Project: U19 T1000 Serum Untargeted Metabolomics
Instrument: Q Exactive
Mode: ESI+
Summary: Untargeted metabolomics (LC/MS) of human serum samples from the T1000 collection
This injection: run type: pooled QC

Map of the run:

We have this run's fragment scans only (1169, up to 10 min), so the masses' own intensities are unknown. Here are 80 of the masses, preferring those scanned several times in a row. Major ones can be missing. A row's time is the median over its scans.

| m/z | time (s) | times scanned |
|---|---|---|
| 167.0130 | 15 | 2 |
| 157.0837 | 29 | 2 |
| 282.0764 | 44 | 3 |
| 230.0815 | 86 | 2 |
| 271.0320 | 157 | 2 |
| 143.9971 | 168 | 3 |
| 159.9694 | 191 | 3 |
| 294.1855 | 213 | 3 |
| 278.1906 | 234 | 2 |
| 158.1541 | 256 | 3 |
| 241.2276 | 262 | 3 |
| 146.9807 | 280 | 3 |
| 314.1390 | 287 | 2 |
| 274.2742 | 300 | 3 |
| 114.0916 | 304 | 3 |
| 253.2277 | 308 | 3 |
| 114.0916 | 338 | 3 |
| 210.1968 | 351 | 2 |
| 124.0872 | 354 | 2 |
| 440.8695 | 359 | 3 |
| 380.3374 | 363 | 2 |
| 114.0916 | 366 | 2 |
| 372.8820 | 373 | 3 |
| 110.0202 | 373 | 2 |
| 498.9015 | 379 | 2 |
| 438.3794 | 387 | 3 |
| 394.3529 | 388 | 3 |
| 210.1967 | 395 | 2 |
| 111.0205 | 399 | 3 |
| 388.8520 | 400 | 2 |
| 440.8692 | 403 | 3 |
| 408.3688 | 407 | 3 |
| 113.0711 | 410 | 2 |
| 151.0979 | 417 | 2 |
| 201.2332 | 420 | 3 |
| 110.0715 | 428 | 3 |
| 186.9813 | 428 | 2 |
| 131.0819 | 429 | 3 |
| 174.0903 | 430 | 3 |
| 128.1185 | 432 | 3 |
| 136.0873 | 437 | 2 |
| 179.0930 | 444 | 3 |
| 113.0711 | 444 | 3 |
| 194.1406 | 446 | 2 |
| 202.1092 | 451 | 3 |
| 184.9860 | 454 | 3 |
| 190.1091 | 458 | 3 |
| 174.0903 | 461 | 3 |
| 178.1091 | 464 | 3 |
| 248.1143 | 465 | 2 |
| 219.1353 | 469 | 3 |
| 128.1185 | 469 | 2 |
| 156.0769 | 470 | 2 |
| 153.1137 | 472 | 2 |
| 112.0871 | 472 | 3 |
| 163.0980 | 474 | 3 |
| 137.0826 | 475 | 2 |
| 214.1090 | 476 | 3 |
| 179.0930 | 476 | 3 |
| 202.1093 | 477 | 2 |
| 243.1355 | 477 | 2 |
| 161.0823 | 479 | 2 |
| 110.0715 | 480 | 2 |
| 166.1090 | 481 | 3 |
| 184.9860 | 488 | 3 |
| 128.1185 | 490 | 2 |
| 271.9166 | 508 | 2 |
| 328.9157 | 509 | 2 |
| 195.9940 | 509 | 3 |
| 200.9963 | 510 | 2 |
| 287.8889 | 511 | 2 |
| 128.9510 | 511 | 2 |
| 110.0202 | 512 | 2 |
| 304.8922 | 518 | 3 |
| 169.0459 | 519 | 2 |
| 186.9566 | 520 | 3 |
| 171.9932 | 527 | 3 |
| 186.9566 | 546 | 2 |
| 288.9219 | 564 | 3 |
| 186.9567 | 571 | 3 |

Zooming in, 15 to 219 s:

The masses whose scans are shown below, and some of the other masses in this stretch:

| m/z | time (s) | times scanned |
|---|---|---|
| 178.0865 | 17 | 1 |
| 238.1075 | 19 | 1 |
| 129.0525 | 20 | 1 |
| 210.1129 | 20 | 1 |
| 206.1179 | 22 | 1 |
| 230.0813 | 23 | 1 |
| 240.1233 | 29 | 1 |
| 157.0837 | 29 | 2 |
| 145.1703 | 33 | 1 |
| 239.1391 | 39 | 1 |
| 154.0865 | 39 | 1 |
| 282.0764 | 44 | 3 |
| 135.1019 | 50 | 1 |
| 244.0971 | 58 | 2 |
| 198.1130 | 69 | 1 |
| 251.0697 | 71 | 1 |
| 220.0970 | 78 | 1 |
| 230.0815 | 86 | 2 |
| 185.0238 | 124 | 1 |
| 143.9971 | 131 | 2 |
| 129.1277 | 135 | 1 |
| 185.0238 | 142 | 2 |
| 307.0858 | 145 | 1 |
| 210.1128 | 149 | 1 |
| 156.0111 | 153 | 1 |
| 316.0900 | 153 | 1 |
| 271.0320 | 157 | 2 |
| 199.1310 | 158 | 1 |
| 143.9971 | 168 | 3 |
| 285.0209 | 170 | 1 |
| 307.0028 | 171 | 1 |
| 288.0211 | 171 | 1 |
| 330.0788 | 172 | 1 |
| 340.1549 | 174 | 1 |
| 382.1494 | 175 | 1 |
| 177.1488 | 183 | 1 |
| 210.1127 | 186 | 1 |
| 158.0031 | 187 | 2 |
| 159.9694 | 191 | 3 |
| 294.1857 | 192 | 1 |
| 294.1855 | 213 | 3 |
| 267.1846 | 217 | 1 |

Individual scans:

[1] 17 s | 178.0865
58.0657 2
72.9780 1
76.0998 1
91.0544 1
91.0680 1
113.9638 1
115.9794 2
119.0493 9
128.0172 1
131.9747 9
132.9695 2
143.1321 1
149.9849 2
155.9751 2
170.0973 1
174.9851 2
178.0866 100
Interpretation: The ion is C10H12NO2+.

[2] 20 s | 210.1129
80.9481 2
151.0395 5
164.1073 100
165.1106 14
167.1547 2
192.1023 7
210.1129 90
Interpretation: Ion C11H16NO3+, likely [M+H]+ of C11H15NO3; structure open.
Peak formulas, by exact mass:
- m/z 151.0395 C8H7O3+ (loss of C3H9N)
- m/z 164.1073 C10H14NO+ (loss of CH2O2)
- m/z 192.1023 C11H14NO2+ (loss of H2O)
- m/z 210.1129 C11H16NO3+ (precursor)

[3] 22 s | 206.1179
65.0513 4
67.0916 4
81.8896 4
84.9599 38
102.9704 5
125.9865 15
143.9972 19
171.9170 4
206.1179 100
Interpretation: The ion is C12H16NO2+. Another ion of the same compound would help confirm this.

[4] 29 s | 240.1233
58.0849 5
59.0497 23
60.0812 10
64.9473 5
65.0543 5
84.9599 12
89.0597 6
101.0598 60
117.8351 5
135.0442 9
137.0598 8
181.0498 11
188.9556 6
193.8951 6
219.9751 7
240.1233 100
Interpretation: Best ion formula, uncertain: C12H18NO4+.
Peak formulas, by exact mass:
- m/z 59.0497 C3H7O+
- m/z 60.0812 C3H10N+
- m/z 89.0597 C4H9O2+
- m/z 101.0598 C5H9O2+
- m/z 135.0442 C8H7O2+
- m/z 137.0598 C8H9O2+
- m/z 181.0498 C9H9O4+ (loss of C3H9N)
- m/z 240.1233 C12H18NO4+ (precursor)

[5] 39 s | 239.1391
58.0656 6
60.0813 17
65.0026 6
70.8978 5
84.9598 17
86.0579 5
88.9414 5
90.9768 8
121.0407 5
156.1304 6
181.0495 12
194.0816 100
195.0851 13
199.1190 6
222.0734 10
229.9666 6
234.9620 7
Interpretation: Best ion formula, uncertain: C12H19N2O3+. This scan alone may not settle the call.
Peak formulas, by exact mass:
- m/z 58.0656 C3H8N+
- m/z 60.0813 C3H10N+
- m/z 65.0026 C4HO+
- m/z 121.0407 C6H5N2O+
- m/z 194.0816 C10H12NO3+ (loss of C2H7N)

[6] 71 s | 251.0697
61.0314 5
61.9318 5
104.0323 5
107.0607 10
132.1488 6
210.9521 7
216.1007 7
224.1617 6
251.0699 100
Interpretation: Best ion formula, uncertain: C11H12ClN4O+. This scan alone may not settle the call.

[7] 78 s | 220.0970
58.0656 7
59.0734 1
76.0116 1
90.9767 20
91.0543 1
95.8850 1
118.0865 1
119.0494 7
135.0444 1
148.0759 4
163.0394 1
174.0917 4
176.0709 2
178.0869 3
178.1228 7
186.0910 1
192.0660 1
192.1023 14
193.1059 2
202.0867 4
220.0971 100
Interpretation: The ion is C12H14NO3+.
Peak formulas, by exact mass:
- m/z 58.0656 C3H8N+
- m/z 91.0543 C7H7+
- m/z 119.0494 C8H7O+
- m/z 135.0444 C8H7O2+ (loss of C4H7NO)
- m/z 148.0759 C9H10NO+ (loss of C3H4O2)
- m/z 163.0394 C9H7O3+ (loss of C3H7N)
- m/z 174.0917 C11H12NO+ (loss of CH2O2)
- m/z 176.0709 C10H10NO2+ (loss of C2H4O)
- m/z 178.0869 C10H12NO2+ (loss of C2H2O)
- m/z 192.0660 C10H10NO3+ (loss of C2H4)
- m/z 192.1023 C11H14NO2+ (loss of CO)
- m/z 202.0867 C12H12NO2+ (loss of H2O)
- m/z 220.0971 C12H14NO3+ (precursor)

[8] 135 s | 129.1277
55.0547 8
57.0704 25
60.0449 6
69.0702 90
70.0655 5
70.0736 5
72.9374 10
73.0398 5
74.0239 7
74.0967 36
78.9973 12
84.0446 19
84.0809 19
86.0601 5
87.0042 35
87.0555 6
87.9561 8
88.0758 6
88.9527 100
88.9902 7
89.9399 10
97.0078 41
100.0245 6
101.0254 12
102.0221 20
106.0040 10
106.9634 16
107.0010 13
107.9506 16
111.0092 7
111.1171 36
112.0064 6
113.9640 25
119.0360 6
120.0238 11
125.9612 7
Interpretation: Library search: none. Formula: undetermined. Mass differences fit H2O to 111.1171. Fragments with one fitting formula: 111.1171 C8H15+, 84.0809 C5H10N+, 74.0967 C4H12N+, 69.0702 C5H9+, 57.0704 C4H9+, 55.0547 C4H7+.

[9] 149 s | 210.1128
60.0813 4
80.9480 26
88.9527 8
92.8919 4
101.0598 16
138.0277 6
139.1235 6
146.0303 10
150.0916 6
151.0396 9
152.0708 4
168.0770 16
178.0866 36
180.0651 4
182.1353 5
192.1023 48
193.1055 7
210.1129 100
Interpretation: Ion C11H16NO3+, likely [M+H]+ of C11H15NO3; structure open.
Peak formulas, by exact mass:
- m/z 60.0813 C3H10N+
- m/z 101.0598 C5H9O2+
- m/z 150.0916 C9H12NO+ (loss of C2H4O2)
- m/z 151.0396 C8H7O3+ (loss of C3H9N)
- m/z 152.0708 C8H10NO2+ (loss of C3H6O)
- m/z 178.0866 C10H12NO2+ (loss of CH4O)
- m/z 180.0651 C9H10NO3+ (loss of C2H6)
- m/z 192.1023 C11H14NO2+ (loss of H2O)
- m/z 210.1129 C11H16NO3+ (precursor)

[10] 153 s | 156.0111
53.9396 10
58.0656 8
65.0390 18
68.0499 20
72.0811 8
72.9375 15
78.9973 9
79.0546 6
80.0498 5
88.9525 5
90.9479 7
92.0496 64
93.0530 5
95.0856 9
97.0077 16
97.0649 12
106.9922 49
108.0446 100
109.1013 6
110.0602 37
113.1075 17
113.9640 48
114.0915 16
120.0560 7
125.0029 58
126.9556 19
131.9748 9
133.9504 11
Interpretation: Best ion formula, uncertain: C6H6NO2S+.

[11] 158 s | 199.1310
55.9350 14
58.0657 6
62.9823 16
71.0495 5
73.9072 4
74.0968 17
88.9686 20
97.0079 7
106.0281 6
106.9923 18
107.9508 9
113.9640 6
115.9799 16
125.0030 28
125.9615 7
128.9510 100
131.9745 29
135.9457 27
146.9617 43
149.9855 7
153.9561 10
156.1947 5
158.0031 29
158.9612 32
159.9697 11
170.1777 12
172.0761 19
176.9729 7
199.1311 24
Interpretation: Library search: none. Formula: undetermined. Fragments with one fitting formula: 74.0968 C4H12N+.

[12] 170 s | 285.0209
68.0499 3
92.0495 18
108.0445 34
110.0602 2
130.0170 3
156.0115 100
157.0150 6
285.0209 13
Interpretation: Putatively Sulfachloropyridazine (C10H9ClN4O2S, [M+H]+): Nc1ccc(S(=O)(=O)Nc2ccc(Cl)nn2)cc1 The isomer Sulfaclozine (Nc1ccc(S(=O)(=O)Nc2cncc(Cl)n2)cc1) fits about as well. Class: Benzenoids > Benzene and substituted derivatives.
Peak formulas, by exact mass:
- m/z 68.0499 C4H6N+
- m/z 92.0495 C6H6N+
- m/z 108.0445 C6H6NO+
- m/z 110.0602 C6H8NO+
- m/z 130.0170 C4H5ClN3+
- m/z 156.0115 C6H6NO2S+
- m/z 285.0209 C10H10ClN4O2S+ (precursor)

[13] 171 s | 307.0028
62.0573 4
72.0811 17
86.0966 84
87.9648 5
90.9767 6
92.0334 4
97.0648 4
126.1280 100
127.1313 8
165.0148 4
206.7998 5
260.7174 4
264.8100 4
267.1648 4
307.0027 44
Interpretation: Elutes with scan 12, and together they fit one molecule, C10H9ClN4O2S, as [M+H]+ there and [M+Na]+ here. So this ion is probably C10H9ClN4NaO2S+.

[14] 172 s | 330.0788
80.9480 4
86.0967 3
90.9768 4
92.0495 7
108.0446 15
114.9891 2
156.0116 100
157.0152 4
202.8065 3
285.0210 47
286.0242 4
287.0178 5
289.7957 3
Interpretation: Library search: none. Formula: undetermined. Mass differences fit C2H7N to 285.0210. Fragments with one fitting formula: 108.0446 C6H6NO+, 92.0495 C6H6N+.

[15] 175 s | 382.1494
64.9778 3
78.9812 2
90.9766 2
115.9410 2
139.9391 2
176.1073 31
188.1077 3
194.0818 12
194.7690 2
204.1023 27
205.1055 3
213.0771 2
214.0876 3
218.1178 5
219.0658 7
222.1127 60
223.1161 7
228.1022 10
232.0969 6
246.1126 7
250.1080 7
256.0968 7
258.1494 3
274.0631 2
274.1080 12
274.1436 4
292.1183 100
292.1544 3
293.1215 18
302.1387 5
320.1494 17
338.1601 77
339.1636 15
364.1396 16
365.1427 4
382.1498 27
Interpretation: Ion C18H24NO8+, likely [M+H]+ of C18H23NO8; structure open.
Peak formulas, by exact mass:
- m/z 176.1073 C11H14NO+
- m/z 194.0818 C10H12NO3+
- m/z 204.1023 C12H14NO2+
- m/z 218.1178 C13H16NO2+
- m/z 219.0658 C12H11O4+
- m/z 222.1127 C12H16NO3+
- m/z 228.1022 C14H14NO2+
- m/z 232.0969 C13H14NO3+
- m/z 246.1126 C14H16NO3+
- m/z 250.1080 C13H16NO4+
- m/z 256.0968 C15H14NO3+
- m/z 274.1080 C15H16NO4+
- m/z 292.1183 C15H18NO5+ (loss of C3H6O3)
- m/z 302.1387 C17H20NO4+ (loss of CH4O4)
- m/z 320.1494 C17H22NO5+ (loss of CH2O3)
- m/z 338.1601 C17H24NO6+ (loss of CO2)
- m/z 364.1396 C18H22NO7+ (loss of H2O)
- m/z 382.1498 C18H24NO8+ (precursor)

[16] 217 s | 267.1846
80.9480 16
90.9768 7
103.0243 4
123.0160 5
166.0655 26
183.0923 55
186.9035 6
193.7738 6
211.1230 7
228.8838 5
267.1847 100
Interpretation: Best ion formula, uncertain: C18H23N2+.
Peak formulas, by exact mass:
- m/z 166.0655 C12H8N+
- m/z 183.0923 C12H11N2+ (loss of C6H12)
- m/z 211.1230 C14H15N2+ (loss of C4H8)
- m/z 267.1847 C18H23N2+ (precursor)

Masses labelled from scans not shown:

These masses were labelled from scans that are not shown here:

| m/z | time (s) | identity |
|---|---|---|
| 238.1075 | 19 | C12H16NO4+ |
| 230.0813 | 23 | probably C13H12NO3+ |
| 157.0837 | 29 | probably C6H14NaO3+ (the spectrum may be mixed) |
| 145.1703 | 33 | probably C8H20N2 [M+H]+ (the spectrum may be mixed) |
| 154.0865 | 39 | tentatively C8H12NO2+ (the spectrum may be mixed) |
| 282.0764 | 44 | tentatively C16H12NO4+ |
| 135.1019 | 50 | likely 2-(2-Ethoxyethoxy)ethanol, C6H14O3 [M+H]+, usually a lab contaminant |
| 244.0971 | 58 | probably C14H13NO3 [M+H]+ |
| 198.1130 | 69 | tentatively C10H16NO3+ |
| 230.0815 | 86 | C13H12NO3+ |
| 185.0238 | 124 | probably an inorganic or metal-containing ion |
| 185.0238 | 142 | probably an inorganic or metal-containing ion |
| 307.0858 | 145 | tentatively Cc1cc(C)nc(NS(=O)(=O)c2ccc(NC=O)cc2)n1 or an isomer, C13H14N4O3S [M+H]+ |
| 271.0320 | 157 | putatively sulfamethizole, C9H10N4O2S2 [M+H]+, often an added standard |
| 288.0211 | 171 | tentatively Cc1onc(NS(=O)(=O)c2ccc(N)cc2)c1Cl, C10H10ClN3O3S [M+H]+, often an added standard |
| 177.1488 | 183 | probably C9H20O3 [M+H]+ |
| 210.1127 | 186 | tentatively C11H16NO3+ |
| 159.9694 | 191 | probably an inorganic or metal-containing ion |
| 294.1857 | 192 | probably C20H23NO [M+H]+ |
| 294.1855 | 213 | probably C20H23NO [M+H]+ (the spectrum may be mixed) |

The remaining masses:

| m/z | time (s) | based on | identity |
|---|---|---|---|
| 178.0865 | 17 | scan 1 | probably C10H12NO2+ |
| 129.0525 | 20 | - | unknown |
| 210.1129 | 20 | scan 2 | probably C11H15NO3 [M+H]+ |
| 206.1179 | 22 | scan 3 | probably C12H16NO2+ |
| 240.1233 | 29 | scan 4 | tentatively C12H18NO4+ |
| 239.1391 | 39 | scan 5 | tentatively C12H19N2O3+ |
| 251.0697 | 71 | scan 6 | tentatively C11H12ClN4O+ |
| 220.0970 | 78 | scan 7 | C12H14NO3+ |
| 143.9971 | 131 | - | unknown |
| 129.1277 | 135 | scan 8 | unknown |
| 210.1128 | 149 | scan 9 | probably C11H15NO3 [M+H]+ |
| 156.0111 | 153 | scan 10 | tentatively C6H6NO2S+ |
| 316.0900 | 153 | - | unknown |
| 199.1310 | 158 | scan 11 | unknown |
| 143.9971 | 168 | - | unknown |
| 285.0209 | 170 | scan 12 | putatively Sulfachloropyridazine or an isomer, C10H9ClN4O2S [M+H]+, often an added standard |
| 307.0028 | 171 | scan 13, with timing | probably [M+Na]+ of the molecule that gives 285.0209 (putatively Sulfachloropyridazine or an isomer), often an added standard |
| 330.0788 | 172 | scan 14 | unknown |
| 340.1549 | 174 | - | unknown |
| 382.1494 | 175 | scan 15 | probably C18H23NO8 [M+H]+ |
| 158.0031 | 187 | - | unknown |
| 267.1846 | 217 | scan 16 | tentatively C18H23N2+ |

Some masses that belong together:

- At 170 s, 2 masses probably come from one molecule, putatively Sulfachloropyridazine or an isomer (C10H9ClN4O2S), often an added standard: 285.0209 [M+H]+ and 307.0028 [M+Na]+.